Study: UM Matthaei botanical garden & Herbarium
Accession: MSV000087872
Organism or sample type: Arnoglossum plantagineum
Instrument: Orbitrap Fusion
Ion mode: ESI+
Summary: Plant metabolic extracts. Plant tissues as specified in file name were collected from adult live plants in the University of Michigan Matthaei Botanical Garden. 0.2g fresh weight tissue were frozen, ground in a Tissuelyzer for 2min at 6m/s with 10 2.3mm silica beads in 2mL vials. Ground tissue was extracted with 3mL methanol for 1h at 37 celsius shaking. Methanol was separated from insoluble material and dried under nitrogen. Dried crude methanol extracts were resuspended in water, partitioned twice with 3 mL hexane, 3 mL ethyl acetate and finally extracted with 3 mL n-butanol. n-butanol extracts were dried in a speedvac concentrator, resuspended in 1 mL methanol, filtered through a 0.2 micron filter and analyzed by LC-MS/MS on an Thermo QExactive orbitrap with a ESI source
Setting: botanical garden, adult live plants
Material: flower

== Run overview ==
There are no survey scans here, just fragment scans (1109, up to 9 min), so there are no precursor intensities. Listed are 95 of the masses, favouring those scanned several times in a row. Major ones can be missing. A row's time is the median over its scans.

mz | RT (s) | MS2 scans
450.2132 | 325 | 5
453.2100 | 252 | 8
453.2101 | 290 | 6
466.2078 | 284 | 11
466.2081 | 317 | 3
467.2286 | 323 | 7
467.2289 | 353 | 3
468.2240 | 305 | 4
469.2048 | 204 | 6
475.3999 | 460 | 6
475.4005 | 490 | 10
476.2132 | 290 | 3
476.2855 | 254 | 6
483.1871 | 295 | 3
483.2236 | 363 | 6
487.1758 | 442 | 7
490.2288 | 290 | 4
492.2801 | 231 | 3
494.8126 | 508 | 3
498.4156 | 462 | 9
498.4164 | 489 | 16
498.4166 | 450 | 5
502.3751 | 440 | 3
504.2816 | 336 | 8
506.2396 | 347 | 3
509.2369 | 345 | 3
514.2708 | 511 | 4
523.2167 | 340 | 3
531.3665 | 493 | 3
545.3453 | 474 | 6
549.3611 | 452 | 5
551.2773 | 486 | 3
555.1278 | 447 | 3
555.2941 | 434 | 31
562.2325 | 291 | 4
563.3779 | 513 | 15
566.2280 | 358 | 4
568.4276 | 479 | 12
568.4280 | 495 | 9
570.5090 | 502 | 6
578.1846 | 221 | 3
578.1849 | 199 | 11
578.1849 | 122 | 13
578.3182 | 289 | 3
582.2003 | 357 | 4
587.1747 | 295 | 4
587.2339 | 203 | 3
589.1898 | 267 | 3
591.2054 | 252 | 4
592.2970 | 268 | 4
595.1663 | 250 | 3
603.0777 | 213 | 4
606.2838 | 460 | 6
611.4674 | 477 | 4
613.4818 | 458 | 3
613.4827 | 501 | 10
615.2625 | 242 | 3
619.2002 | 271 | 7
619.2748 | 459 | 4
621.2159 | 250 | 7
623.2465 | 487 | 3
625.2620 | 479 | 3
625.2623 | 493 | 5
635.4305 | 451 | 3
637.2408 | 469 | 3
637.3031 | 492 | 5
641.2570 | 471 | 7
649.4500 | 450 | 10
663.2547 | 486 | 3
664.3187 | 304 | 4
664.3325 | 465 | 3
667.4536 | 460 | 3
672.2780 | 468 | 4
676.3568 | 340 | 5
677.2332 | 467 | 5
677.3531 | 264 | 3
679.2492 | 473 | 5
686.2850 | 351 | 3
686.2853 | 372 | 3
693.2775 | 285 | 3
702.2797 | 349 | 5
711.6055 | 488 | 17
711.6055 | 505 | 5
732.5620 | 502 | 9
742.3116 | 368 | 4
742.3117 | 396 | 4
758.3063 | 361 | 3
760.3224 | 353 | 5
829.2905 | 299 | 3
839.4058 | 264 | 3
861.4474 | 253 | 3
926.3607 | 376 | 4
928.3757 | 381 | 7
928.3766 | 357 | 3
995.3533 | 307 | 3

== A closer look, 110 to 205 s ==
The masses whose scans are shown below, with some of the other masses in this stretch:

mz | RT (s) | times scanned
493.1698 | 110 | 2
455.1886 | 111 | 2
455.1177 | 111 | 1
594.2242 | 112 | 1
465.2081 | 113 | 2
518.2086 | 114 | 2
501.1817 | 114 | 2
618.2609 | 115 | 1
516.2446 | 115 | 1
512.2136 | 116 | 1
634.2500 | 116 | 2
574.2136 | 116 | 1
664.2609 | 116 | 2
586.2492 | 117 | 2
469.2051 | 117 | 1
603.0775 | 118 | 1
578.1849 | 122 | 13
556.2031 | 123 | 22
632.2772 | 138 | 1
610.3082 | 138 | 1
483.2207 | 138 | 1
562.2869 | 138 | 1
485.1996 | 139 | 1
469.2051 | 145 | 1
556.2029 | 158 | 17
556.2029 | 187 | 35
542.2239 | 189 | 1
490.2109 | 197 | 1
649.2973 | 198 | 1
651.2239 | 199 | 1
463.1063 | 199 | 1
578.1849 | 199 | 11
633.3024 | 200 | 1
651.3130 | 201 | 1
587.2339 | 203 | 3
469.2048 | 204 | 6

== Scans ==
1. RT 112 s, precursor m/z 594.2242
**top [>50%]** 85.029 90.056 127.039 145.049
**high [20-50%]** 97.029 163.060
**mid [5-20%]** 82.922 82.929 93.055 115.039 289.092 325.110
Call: Ion formula C21H40NO18+; adduct and structure open. Likely class: Organooxygen compounds.
Peaks:
- 289.092 C12H17O8+
- 163.060 C6H11O5+
- 145.049 C6H9O4+
- 127.039 C6H7O3+
- 115.039 C5H7O3+
- 97.029 C5H5O2+
- 93.055 C3H9O3+
- 85.029 C4H5O2+

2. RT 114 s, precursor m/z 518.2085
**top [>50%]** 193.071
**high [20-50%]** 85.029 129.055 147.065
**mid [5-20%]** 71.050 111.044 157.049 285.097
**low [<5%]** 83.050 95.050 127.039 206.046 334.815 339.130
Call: Likely formula C19H32O15 ([M+NH4]+, ion C19H36NO15+). Likely class: Organooxygen compounds.
Peaks:
- 193.071 C7H13O6+
- 157.049 C7H9O4+
- 147.065 C6H11O4+
- 129.055 C6H9O3+
- 111.044 C6H7O2+
- 85.029 C4H5O2+
- 71.050 C4H7O+

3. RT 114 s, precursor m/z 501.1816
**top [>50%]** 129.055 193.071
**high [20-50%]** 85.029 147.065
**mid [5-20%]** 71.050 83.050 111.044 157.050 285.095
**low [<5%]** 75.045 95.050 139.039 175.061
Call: Elutes with scan 2, and together they fit one molecule, C19H32O15, as [M+NH4]+ there and [M+H]+ here. So this ion is probably C19H33O15+.
Peaks:
- 193.071 C7H13O6+
- 157.050 C7H9O4+
- 147.065 C6H11O4+
- 139.039 C7H7O3+
- 129.055 C6H9O3+
- 111.044 C6H7O2+
- 85.029 C4H5O2+
- 83.050 C5H7O+
- 75.045 C3H7O2+
- 71.050 C4H7O+

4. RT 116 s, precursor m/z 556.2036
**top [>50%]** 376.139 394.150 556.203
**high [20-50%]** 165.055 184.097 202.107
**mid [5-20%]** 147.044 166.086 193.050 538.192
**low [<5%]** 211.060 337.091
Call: Tentative composition C25H34NO13+.
Peaks:
- 556.203 C25H34NO13+ (precursor)
- 538.192 C25H32NO12+ (H2O lost)
- 394.150 C19H24NO8+ (C6H10O5 lost)
- 376.139 C19H22NO7+ (C6H12O6 lost)
- 211.060 C10H11O5+
- 202.107 C9H16NO4+
- 193.050 C10H9O4+
- 184.097 C9H14NO3+
- 166.086 C9H12NO2+
- 165.055 C9H9O3+
- 147.044 C9H7O2+

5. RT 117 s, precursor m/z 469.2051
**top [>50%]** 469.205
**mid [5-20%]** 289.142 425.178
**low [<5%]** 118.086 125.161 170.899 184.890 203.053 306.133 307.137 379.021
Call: Likely formula C21H34O10 ([M+Na]+, ion C21H34NaO10+).
Peaks:
- 469.205 C21H34NaO10+ (precursor)
- 425.178 C19H30NaO9+ (C2H4O lost)
- 307.137 C11H24NaO8+ (C10H10O2 lost)
- 289.142 C15H22NaO4+ (C6H12O6 lost)
- 203.053 C6H12NaO6+

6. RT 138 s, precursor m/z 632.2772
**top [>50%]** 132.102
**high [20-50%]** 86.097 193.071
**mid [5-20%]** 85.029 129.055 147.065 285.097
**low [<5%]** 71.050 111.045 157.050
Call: Small ions: 132.102 C6H14NO2+, 86.097 C5H12N+, 85.029 C4H5O2+.

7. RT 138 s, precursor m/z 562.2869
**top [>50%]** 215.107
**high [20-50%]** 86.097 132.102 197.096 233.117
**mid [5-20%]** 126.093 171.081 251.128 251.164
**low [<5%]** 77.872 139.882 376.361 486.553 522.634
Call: Candidate ion formulas, none certain: C26H44NO12+, score 0.63. If C26H44NO12+: assigned product ions: 251.164 C15H23O3+, 251.128 C14H19O4+, 233.117 C14H17O3+, 215.107 C14H15O2+, 197.096 C14H13O+, 171.081 C12H11O+.

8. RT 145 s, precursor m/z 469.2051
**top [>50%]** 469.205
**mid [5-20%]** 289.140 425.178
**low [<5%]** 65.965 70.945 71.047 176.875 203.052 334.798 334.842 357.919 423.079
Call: Losses from the precursor: C6H12O6 to 289.140. Candidate ion formulas, none certain: C21H34NaO10+, score 0.20.

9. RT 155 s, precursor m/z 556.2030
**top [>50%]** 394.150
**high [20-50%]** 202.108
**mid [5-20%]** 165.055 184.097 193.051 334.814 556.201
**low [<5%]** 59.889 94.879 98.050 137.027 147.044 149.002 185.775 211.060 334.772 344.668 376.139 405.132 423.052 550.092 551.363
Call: Likely formula C25H33NO13 ([M+H]+, ion C25H34NO13+).
Peaks:
- 556.201 C25H34NO13+ (precursor)
- 394.150 C19H24NO8+ (C6H10O5 lost)
- 376.139 C19H22NO7+ (C6H12O6 lost)
- 202.108 C9H16NO4+
- 193.051 C10H9O4+
- 184.097 C9H14NO3+
- 165.055 C9H9O3+
- 147.044 C9H7O2+

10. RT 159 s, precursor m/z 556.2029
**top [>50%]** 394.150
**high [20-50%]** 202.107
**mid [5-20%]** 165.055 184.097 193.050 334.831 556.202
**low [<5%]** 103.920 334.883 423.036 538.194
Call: Tentative composition C25H34NO13+.
Peaks:
- 556.202 C25H34NO13+ (precursor)
- 394.150 C19H24NO8+ (C6H10O5 lost)
- 202.107 C9H16NO4+
- 193.050 C10H9O4+
- 184.097 C9H14NO3+
- 165.055 C9H9O3+

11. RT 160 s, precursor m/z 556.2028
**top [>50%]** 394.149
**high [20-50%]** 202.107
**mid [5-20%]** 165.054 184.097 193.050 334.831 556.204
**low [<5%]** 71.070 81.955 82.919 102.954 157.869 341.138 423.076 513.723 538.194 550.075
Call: Tentative composition C25H34NO13+.
Peaks:
- 556.204 C25H34NO13+ (precursor)
- 394.149 C19H24NO8+ (C6H10O5 lost)
- 202.107 C9H16NO4+
- 193.050 C10H9O4+
- 184.097 C9H14NO3+
- 165.054 C9H9O3+

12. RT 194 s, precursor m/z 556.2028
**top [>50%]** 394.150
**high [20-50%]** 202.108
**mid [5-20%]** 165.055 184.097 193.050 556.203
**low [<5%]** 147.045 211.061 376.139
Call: Tentative composition C25H34NO13+.
Peaks:
- 556.203 C25H34NO13+ (precursor)
- 394.150 C19H24NO8+ (C6H10O5 lost)
- 202.108 C9H16NO4+
- 193.050 C10H9O4+
- 184.097 C9H14NO3+
- 165.055 C9H9O3+

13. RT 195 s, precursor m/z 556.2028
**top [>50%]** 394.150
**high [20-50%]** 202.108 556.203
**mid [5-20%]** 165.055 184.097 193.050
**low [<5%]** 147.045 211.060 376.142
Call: Tentative composition C25H34NO13+.
Peaks:
- 556.203 C25H34NO13+ (precursor)
- 394.150 C19H24NO8+ (C6H10O5 lost)
- 202.108 C9H16NO4+
- 193.050 C10H9O4+
- 184.097 C9H14NO3+
- 165.055 C9H9O3+

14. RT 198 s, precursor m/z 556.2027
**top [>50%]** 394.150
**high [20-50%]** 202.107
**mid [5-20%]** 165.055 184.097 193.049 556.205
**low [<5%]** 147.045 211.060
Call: Tentative composition C25H34NO13+.
Peaks:
- 556.205 C25H34NO13+ (precursor)
- 394.150 C19H24NO8+ (C6H10O5 lost)
- 202.107 C9H16NO4+
- 193.049 C10H9O4+
- 184.097 C9H14NO3+
- 165.055 C9H9O3+

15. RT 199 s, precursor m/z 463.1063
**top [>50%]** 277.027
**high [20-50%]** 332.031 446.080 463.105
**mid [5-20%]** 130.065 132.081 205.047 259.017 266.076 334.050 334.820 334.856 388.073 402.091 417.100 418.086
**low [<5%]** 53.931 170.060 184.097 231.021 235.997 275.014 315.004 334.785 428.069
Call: Losses from the precursor: NH3 to 446.080, CH3NO to 418.086. Small ions: 132.081 C9H10N+, 130.065 C9H8N+. Candidate ion formulas, none certain: C20H25ClN2NaO5S+, score 0.12.

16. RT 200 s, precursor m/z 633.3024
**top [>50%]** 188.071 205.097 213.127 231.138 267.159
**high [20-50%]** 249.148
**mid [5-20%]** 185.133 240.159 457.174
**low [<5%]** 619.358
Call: Candidate ion formulas, none certain: C32H45N2O11+, score 0.17.

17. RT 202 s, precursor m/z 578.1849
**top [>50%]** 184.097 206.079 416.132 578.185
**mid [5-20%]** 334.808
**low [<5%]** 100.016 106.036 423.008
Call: Tentative composition C25H33NNaO13+.
Peaks:
- 578.185 C25H33NNaO13+ (precursor)
- 416.132 C19H23NNaO8+ (C6H10O5 lost)
- 206.079 C9H13NNaO3+
- 184.097 C9H14NO3+

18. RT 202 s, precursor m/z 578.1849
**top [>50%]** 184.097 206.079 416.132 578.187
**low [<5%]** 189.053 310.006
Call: Tentative composition C25H33NNaO13+.
Peaks:
- 578.187 C25H33NNaO13+ (precursor)
- 416.132 C19H23NNaO8+ (C6H10O5 lost)
- 206.079 C9H13NNaO3+
- 184.097 C9H14NO3+

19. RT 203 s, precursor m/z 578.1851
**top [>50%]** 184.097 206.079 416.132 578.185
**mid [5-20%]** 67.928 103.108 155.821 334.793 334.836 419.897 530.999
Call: Tentative composition C25H33NNaO13+.
Peaks:
- 578.185 C25H33NNaO13+ (precursor)
- 416.132 C19H23NNaO8+ (C6H10O5 lost)
- 206.079 C9H13NNaO3+
- 184.097 C9H14NO3+

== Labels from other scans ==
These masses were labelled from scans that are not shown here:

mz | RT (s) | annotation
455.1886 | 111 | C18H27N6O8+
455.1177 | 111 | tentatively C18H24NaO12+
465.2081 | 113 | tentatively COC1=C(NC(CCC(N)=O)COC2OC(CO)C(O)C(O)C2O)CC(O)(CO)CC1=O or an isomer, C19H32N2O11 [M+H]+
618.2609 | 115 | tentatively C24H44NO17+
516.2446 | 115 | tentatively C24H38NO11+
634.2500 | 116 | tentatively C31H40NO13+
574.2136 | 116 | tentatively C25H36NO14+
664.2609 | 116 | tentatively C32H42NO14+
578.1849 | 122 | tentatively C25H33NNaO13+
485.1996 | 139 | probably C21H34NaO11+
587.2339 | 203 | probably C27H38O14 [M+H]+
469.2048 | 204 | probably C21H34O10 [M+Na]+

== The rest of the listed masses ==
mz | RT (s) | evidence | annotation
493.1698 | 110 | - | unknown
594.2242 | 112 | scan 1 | C21H40NO18+
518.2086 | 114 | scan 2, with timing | probably [M+NH4]+ of the molecule that gives 501.1817 (C19H32O15)
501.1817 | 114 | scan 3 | probably C19H32O15 [M+H]+
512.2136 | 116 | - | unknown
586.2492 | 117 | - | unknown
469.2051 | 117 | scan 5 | probably C21H34O10 [M+Na]+
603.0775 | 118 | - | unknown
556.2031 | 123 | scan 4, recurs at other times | tentatively C25H34NO13+ (perhaps background, or a peak's tail)
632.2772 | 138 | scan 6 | unknown
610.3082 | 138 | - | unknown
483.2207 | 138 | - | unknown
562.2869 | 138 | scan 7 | unknown
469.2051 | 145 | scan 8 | unknown
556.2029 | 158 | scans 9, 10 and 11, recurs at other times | probably C25H33NO13 [M+H]+ (perhaps background, or a peak's tail)
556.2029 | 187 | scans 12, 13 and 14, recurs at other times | tentatively C25H34NO13+ (perhaps background, or a peak's tail)
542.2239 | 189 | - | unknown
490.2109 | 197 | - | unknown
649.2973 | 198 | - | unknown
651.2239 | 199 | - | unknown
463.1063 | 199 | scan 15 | unknown
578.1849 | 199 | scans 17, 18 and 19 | tentatively C25H33NNaO13+
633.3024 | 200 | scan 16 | unknown
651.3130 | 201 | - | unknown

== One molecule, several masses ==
- At 114 s, 2 masses probably come from one molecule, C19H32O15: 501.1817 [M+H]+ and 518.2086 [M+NH4]+.